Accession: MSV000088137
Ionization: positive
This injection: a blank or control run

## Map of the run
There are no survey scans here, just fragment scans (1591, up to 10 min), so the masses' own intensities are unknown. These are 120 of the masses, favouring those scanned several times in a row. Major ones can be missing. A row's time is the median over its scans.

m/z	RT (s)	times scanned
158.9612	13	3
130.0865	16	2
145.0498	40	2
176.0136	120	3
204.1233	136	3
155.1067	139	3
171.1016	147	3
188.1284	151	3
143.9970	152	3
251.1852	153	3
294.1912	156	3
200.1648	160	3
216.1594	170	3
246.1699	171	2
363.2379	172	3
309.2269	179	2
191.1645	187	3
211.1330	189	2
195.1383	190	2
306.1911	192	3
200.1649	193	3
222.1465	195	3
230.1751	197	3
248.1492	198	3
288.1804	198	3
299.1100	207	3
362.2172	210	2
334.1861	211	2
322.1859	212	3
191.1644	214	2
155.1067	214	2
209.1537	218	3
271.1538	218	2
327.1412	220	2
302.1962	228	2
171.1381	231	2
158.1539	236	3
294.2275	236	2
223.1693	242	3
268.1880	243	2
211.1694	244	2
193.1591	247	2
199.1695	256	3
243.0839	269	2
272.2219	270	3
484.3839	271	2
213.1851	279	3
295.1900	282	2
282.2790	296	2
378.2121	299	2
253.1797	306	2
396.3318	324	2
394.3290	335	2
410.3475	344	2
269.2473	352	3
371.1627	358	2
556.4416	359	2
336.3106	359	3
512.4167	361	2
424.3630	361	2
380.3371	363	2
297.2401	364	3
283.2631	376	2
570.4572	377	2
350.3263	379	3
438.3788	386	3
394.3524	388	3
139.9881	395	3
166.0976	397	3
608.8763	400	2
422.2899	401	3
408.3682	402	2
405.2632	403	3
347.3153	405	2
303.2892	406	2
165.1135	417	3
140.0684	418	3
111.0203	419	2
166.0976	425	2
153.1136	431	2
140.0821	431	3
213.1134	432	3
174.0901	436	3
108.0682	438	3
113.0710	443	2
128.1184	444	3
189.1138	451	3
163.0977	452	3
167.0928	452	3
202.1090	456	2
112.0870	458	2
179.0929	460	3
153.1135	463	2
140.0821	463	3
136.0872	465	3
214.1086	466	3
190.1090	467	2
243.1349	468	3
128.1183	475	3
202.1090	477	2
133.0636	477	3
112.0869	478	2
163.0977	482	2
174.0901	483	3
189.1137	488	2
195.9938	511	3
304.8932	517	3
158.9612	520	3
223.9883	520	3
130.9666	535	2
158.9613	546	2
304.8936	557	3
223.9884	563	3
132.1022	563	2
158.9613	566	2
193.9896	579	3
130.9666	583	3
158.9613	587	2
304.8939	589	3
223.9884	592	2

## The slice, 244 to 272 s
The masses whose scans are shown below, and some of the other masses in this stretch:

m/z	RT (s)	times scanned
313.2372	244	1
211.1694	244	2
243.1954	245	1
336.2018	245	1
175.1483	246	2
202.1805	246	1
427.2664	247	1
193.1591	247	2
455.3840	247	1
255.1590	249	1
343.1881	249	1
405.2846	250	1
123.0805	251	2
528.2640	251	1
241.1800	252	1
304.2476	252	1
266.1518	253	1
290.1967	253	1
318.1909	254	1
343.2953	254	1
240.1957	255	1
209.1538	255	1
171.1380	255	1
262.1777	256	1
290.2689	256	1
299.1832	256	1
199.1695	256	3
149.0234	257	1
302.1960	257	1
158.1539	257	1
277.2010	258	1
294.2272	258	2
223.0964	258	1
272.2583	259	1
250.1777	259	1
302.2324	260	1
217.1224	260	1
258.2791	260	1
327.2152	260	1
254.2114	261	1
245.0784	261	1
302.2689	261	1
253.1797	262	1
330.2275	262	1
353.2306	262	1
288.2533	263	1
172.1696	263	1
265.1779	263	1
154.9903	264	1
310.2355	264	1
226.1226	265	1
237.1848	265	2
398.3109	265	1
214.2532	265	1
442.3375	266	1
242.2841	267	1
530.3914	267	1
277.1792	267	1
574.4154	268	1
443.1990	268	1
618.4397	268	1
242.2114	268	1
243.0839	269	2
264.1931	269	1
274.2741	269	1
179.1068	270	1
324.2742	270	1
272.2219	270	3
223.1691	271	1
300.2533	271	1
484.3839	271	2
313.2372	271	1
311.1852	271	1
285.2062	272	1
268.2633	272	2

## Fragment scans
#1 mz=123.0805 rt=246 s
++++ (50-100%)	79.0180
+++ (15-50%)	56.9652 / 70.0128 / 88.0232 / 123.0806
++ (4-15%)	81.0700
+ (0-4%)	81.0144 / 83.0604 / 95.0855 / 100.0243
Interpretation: C8H11O+; most likely C8H10O as [M+H]+. No structure assigned.

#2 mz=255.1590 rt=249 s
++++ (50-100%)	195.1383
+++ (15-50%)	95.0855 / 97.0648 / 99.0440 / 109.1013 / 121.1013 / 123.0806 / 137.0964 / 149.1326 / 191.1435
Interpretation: Peaks explained: 195.1383 C12H19O2+, 137.0964 C9H13O+, 109.1013 C8H13+, 95.0855 C7H11+. Composition C14H23O4+; not identified further.

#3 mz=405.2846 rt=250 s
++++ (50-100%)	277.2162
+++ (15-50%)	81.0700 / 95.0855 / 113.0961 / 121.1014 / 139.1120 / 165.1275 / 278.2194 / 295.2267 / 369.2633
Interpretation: Precursor loses 2 H2O to 369.2633. Peaks explained: 277.2162 C18H29O2+, 165.1275 C11H17O+. Tentatively the lipid MG 18:1;O3 (C21H40O7, [M+H]+).

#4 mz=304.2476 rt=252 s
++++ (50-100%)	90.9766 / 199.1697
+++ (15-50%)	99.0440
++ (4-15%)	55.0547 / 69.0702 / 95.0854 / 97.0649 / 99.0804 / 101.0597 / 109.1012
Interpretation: Ion formula probably C16H34NO4+. This ion alone may not settle the call.

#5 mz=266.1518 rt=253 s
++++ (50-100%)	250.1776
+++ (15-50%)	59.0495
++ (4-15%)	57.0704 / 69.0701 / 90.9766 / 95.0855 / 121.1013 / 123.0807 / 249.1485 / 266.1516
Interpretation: Ion formula probably C13H25KNO2+. This ion alone may not settle the call. Some main peaks are unassigned, so the spectrum may be mixed.

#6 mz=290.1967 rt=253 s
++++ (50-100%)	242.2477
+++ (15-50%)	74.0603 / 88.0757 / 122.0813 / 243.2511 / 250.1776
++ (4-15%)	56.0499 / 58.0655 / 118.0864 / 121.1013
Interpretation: Ion formula probably C14H28NO5+. This scan alone may not settle the call.

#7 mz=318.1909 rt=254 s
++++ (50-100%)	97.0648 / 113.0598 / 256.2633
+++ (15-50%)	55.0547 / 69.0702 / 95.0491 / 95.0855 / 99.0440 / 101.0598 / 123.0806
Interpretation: C15H28NO6+; most likely C15H24O6 as [M+NH4]+. No structure assigned.

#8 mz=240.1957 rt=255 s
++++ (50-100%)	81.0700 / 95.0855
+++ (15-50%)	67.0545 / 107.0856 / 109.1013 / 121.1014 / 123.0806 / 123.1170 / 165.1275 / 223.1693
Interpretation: Composition C14H26NO2+; not identified further.

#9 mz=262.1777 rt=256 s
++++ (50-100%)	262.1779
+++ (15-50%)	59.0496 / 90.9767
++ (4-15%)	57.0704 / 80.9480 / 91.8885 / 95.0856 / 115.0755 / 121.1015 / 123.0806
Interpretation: Composition C14H25NNaO2+; not identified further. This ion alone may not settle the call.

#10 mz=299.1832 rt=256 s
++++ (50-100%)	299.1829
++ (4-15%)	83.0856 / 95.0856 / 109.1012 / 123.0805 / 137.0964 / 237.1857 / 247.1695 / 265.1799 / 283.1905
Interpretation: C14H28NaO5+; most likely C14H28O5 as [M+Na]+. No structure assigned. Likely class: Fatty Acyls. This ion alone may not settle the call.

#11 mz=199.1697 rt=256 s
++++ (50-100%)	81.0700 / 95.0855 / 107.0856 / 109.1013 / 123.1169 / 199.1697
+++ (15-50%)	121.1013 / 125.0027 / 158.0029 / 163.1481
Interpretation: Fragment formulas: 123.1169 C9H15+, 81.0700 C6H9+. Composition C12H23O2+; not identified further.

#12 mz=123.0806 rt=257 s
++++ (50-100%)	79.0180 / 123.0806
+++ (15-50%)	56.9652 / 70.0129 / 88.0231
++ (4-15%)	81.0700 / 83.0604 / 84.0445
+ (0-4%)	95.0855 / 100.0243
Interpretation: C8H11O+; most likely C8H10O as [M+H]+. No structure assigned.

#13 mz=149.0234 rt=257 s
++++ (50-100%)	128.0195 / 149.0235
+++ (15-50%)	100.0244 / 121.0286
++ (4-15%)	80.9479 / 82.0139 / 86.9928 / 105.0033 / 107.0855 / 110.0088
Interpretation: Precursor loses CO to 121.0286. Composition C8H5O3+; not identified further. This scan alone may not settle the call. Some main peaks are unassigned, so the spectrum may be mixed.

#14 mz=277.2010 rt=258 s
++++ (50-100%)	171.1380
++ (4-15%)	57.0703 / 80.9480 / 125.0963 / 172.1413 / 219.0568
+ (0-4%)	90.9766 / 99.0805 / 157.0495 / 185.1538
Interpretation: Comes out with scan 10, and the two masses fit one molecule, C14H28O5, as [M+Na]+ there and [M+H]+ here. Tentatively 2-[2-(2-hydroxyethoxy)ethoxy]ethyl octanoate, CCCCCCCC(=O)OCCOCCOCCO (C14H28O5, [M+H]+).
Chance of each structure for C14H28O5 [M+H]+: 2-[2-(2-hydroxyethoxy)ethoxy]ethyl octanoate, CCCCCCCC(=O)OCCOCCOCCO (62%); something else (38%)

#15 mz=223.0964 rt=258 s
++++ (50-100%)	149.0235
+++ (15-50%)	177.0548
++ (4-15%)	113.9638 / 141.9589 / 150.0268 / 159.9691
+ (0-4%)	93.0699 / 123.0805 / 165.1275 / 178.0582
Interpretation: [M+H]+ of C12H14O4: Diethyl phthalate, CCOC(=O)c1ccccc1C(=O)OCC.
Chance of each structure for C12H14O4 [M+H]+: Diethyl phthalate, CCOC(=O)c1ccccc1C(=O)OCC (91%); something else (9%)

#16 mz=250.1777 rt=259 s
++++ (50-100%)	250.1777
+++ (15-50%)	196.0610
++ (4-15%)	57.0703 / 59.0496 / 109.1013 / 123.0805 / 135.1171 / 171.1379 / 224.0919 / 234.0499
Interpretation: Composition C13H25NNaO2+; not identified further. This ion alone may not settle the call.

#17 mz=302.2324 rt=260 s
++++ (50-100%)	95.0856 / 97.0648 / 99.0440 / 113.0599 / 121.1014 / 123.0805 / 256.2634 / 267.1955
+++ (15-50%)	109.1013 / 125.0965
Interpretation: Fragments: 267.1955 C16H27O3+, 123.0805 C8H11O+, 113.0599 C6H9O2+, 99.0440 C5H7O2+, 97.0648 C6H9O+, 95.0856 C7H11+. Composition C16H32NO4+; not identified further.

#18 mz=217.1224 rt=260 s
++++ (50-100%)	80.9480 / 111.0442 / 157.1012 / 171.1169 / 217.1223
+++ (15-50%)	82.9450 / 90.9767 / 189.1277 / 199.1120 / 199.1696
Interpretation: Peaks explained: 171.1169 C13H15+, 111.0442 C6H7O2+. Composition C14H17O2+; not identified further.

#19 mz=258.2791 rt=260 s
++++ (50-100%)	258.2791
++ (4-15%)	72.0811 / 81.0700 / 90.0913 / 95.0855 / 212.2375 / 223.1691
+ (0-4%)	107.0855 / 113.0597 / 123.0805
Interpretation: Precursor loses C2H6O to 212.2375. Assigned product ions: 212.2375 C14H30N+, 90.0913 C4H12NO+, 72.0811 C4H10N+. C16H36NO+; most likely C16H36NO as [M]+. No structure assigned. Likely class: Organonitrogen compounds.
Chance of each structure for C16H36NO [M]+: dodecyl-(2-hydroxyethyl)-dimethylazanium, CCCCCCCCCCCC[N+](C)(C)CCO (50%); something else (50%)

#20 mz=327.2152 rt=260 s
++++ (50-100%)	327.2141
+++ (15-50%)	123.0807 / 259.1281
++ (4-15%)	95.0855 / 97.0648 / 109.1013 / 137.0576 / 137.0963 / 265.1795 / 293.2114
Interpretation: By mass alone: 137.0963 C9H13O+, 123.0807 C8H11O+, 109.1013 C8H13+, 97.0648 C6H9O+, 95.0855 C7H11+. Formula: undetermined. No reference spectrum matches.

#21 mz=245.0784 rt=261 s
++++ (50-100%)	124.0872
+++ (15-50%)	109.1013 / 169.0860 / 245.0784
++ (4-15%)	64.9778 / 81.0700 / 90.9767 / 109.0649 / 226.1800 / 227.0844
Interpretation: Appears at about the same time as scan 15, and together they fit one molecule, C12H14O4, as [M+H]+ there and [M+Na]+ here. The ion is then C12H14NaO4+.

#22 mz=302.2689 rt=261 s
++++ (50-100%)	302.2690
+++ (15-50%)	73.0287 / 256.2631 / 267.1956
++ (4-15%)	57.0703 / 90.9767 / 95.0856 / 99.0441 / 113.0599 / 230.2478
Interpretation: Precursor loses CH2O2 to 256.2631. Ion formula probably C17H36NO3+.

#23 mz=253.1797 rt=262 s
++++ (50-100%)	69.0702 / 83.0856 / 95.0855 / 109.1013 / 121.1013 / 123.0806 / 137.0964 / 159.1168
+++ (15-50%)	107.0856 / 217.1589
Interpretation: Precursor loses 2 H2O to 217.1589. C15H25O3+; most likely C15H24O3 as [M+H]+. No structure assigned.

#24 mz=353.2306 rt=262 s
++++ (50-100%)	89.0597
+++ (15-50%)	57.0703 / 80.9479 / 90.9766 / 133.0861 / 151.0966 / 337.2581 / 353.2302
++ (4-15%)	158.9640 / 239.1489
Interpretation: C18H34NaO5+; most likely C18H34O5 as [M+Na]+. No structure assigned. This scan alone may not settle the call.

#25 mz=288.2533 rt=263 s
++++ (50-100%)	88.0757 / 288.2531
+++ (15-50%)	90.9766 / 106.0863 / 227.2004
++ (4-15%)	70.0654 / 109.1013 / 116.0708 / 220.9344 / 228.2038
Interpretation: Assigned product ions: 227.2004 C14H27O2+, 88.0757 C4H10NO+. Formula C16H33NO3, ion [M+H]+. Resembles Lauryl diethanolamide (CCCCCCCCCCCC(=O)N(CCO)CCO) but not peak for peak; possibly an isomer. The spectrum does not place double bonds or branches. (Lipids and lipid-like molecules > Fatty Acyls)

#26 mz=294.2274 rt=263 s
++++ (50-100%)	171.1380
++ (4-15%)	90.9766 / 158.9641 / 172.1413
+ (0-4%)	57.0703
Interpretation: Comes out with scan 14, and the two masses fit one molecule, C14H28O5, as [M+H]+ there and [M+NH4]+ here. The ion is then C14H32NO5+.

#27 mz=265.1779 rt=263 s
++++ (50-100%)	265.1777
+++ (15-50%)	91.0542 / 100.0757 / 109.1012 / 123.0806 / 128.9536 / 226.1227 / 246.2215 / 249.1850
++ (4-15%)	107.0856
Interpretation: By mass alone: 109.1012 C8H13+, 107.0856 C8H11+, 100.0757 C5H10NO+, 91.0542 C7H7+. Formula: undetermined. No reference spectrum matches.

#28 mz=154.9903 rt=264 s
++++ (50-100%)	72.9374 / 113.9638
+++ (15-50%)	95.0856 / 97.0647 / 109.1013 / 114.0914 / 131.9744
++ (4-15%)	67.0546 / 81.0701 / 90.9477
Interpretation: Probably not a sample metabolite as such: iron adduct ion, FeC4H7N2O+.

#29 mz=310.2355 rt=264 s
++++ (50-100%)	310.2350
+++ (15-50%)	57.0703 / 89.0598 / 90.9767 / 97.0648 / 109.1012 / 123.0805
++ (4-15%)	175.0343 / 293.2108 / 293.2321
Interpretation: Appears at about the same time as scan 25, and together they fit one molecule, C16H33NO3, as [M+H]+ there and [M+Na]+ here. The ion is then C16H33NNaO3+.

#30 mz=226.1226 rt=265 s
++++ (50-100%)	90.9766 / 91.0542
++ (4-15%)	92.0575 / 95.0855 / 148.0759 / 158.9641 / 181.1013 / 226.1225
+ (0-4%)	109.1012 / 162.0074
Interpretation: Fragments: 181.1013 C14H13+, 91.0542 C7H7+. Ion formula probably C15H16NO+.

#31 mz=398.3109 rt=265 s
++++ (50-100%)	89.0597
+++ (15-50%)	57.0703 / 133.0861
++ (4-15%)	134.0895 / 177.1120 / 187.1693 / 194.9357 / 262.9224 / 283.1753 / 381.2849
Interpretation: C19H44NO7+; most likely C19H40O7 as [M+NH4]+. No structure assigned. Likely class: Organooxygen compounds.
Chance of each structure for C19H40O7 [M+NH4]+: CCCCCCCOCCOCCOCCOCCOCCOCCO (35%); something else (65%)

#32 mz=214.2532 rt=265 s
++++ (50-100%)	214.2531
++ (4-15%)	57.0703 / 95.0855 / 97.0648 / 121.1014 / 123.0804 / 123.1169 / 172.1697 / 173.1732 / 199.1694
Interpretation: Ion formula probably C14H32N+.

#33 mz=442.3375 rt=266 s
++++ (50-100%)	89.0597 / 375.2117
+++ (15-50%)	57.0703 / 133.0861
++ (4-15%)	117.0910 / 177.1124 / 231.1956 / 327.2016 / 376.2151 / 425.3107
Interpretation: C21H48NO8+; most likely C21H44O8 as [M+NH4]+. No structure assigned. Likely class: Organooxygen compounds.
Chance of each structure for C21H44O8 [M+NH4]+: CCCCCCCOCCOCCOCCOCCOCCOCCOCCO (48%); CCC(C)CCCOCCOCCOCCOCCOCCOCCOCCO (6%); something else (46%)

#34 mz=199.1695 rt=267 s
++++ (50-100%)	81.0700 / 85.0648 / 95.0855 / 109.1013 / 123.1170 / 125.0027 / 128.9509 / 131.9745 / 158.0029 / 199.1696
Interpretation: Composition C12H23O2+; not identified further.

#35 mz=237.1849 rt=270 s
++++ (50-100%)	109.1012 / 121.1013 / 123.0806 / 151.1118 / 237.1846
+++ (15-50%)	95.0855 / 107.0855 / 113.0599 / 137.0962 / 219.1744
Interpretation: Composition C15H25O2+; not identified further.

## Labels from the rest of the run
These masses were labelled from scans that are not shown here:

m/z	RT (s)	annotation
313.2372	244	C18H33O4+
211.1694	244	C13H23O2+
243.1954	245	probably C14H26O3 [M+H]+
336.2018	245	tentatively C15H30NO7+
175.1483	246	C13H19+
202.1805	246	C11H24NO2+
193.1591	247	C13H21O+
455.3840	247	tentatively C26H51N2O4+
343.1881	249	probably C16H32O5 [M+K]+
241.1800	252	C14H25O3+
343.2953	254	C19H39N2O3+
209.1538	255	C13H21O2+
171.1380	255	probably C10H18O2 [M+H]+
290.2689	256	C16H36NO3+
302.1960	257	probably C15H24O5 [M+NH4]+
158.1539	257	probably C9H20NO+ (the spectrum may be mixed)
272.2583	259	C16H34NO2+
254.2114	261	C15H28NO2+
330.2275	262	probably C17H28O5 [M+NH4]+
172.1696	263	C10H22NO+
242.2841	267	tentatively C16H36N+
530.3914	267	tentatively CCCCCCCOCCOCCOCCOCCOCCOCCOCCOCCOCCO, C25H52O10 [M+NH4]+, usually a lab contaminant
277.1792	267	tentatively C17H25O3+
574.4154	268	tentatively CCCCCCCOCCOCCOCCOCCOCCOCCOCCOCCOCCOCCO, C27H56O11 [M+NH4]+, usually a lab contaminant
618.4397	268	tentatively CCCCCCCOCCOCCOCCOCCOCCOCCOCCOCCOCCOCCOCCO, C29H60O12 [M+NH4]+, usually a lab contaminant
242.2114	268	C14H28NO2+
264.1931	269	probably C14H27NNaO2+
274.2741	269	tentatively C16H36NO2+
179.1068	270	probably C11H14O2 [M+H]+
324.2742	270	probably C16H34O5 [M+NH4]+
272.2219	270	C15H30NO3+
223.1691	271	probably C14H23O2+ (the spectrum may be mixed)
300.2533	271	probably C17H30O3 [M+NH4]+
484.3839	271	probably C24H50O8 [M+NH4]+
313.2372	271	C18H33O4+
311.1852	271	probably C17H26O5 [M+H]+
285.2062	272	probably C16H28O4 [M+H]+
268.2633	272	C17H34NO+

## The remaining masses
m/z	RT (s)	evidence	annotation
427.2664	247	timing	probably [M+Na]+ of the molecule that gives 405.2846 (tentatively MG 18:1;O3)
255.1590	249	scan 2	C14H23O4+
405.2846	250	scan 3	tentatively MG 18:1;O3, C21H40O7 [M+H]+
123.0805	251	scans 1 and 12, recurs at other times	probably C8H10O [M+H]+ (perhaps background, or a peak's tail)
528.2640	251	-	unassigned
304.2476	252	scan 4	tentatively C16H34NO4+
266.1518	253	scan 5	tentatively C13H25KNO2+ (the spectrum may be mixed)
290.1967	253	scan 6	tentatively C14H28NO5+
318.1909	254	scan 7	probably C15H24O6 [M+NH4]+
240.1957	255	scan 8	C14H26NO2+
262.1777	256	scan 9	probably C14H25NNaO2+
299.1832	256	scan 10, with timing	probably [M+Na]+ of the molecule that gives 277.2010 (tentatively 2-[2-(2-hydroxyethoxy)ethoxy]ethyl octanoate), usually a lab contaminant
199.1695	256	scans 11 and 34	C12H23O2+
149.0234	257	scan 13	probably C8H5O3+ (the spectrum may be mixed)
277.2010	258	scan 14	tentatively 2-[2-(2-hydroxyethoxy)ethoxy]ethyl octanoate, C14H28O5 [M+H]+, usually a lab contaminant
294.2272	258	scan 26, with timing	probably [M+NH4]+ of the molecule that gives 277.2010 (tentatively 2-[2-(2-hydroxyethoxy)ethoxy]ethyl octanoate), usually a lab contaminant
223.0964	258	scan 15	Diethyl phthalate, C12H14O4 [M+H]+, usually a lab contaminant
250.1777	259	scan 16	probably C13H25NNaO2+
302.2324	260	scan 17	C16H32NO4+
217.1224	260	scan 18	C14H17O2+
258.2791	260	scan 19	probably C16H36NO [M]+
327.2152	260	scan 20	unassigned
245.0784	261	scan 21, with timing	probably [M+Na]+ of the molecule that gives 223.0964 (Diethyl phthalate), usually a lab contaminant
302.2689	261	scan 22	tentatively C17H36NO3+
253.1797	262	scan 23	probably C15H24O3 [M+H]+
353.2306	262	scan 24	probably C18H34O5 [M+Na]+
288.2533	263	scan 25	tentatively Lauryl diethanolamide or an isomer, C16H33NO3 [M+H]+, usually a lab contaminant
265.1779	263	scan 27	unassigned
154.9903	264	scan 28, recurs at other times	probably an iron adduct ion (perhaps background, or a peak's tail)
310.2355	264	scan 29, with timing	probably [M+Na]+ of the molecule that gives 288.2533 (tentatively Lauryl diethanolamide or an isomer), usually a lab contaminant
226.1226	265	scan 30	tentatively C15H16NO+
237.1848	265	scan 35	C15H25O2+
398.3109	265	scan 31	probably C19H40O7 [M+NH4]+
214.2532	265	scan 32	tentatively C14H32N+
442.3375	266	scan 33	probably C21H44O8 [M+NH4]+
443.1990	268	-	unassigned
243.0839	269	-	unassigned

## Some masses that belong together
- At 250 s, 2 masses probably come from one molecule, tentatively MG 18:1;O3 (C21H40O7): 405.2846 [M+H]+ and 427.2664 [M+Na]+.
- At 258 s, 3 masses probably come from one molecule, tentatively 2-[2-(2-hydroxyethoxy)ethoxy]ethyl octanoate (C14H28O5), usually a lab contaminant: 277.2010 [M+H]+, 299.1832 [M+Na]+ and 294.2272 [M+NH4]+.
- At 258 s, 2 masses probably come from one molecule, Diethyl phthalate (C12H14O4), usually a lab contaminant: 223.0964 [M+H]+ and 245.0784 [M+Na]+.
- At 263 s, 2 masses probably come from one molecule, tentatively Lauryl diethanolamide or an isomer (C16H33NO3), usually a lab contaminant: 288.2533 [M+H]+ and 310.2355 [M+Na]+.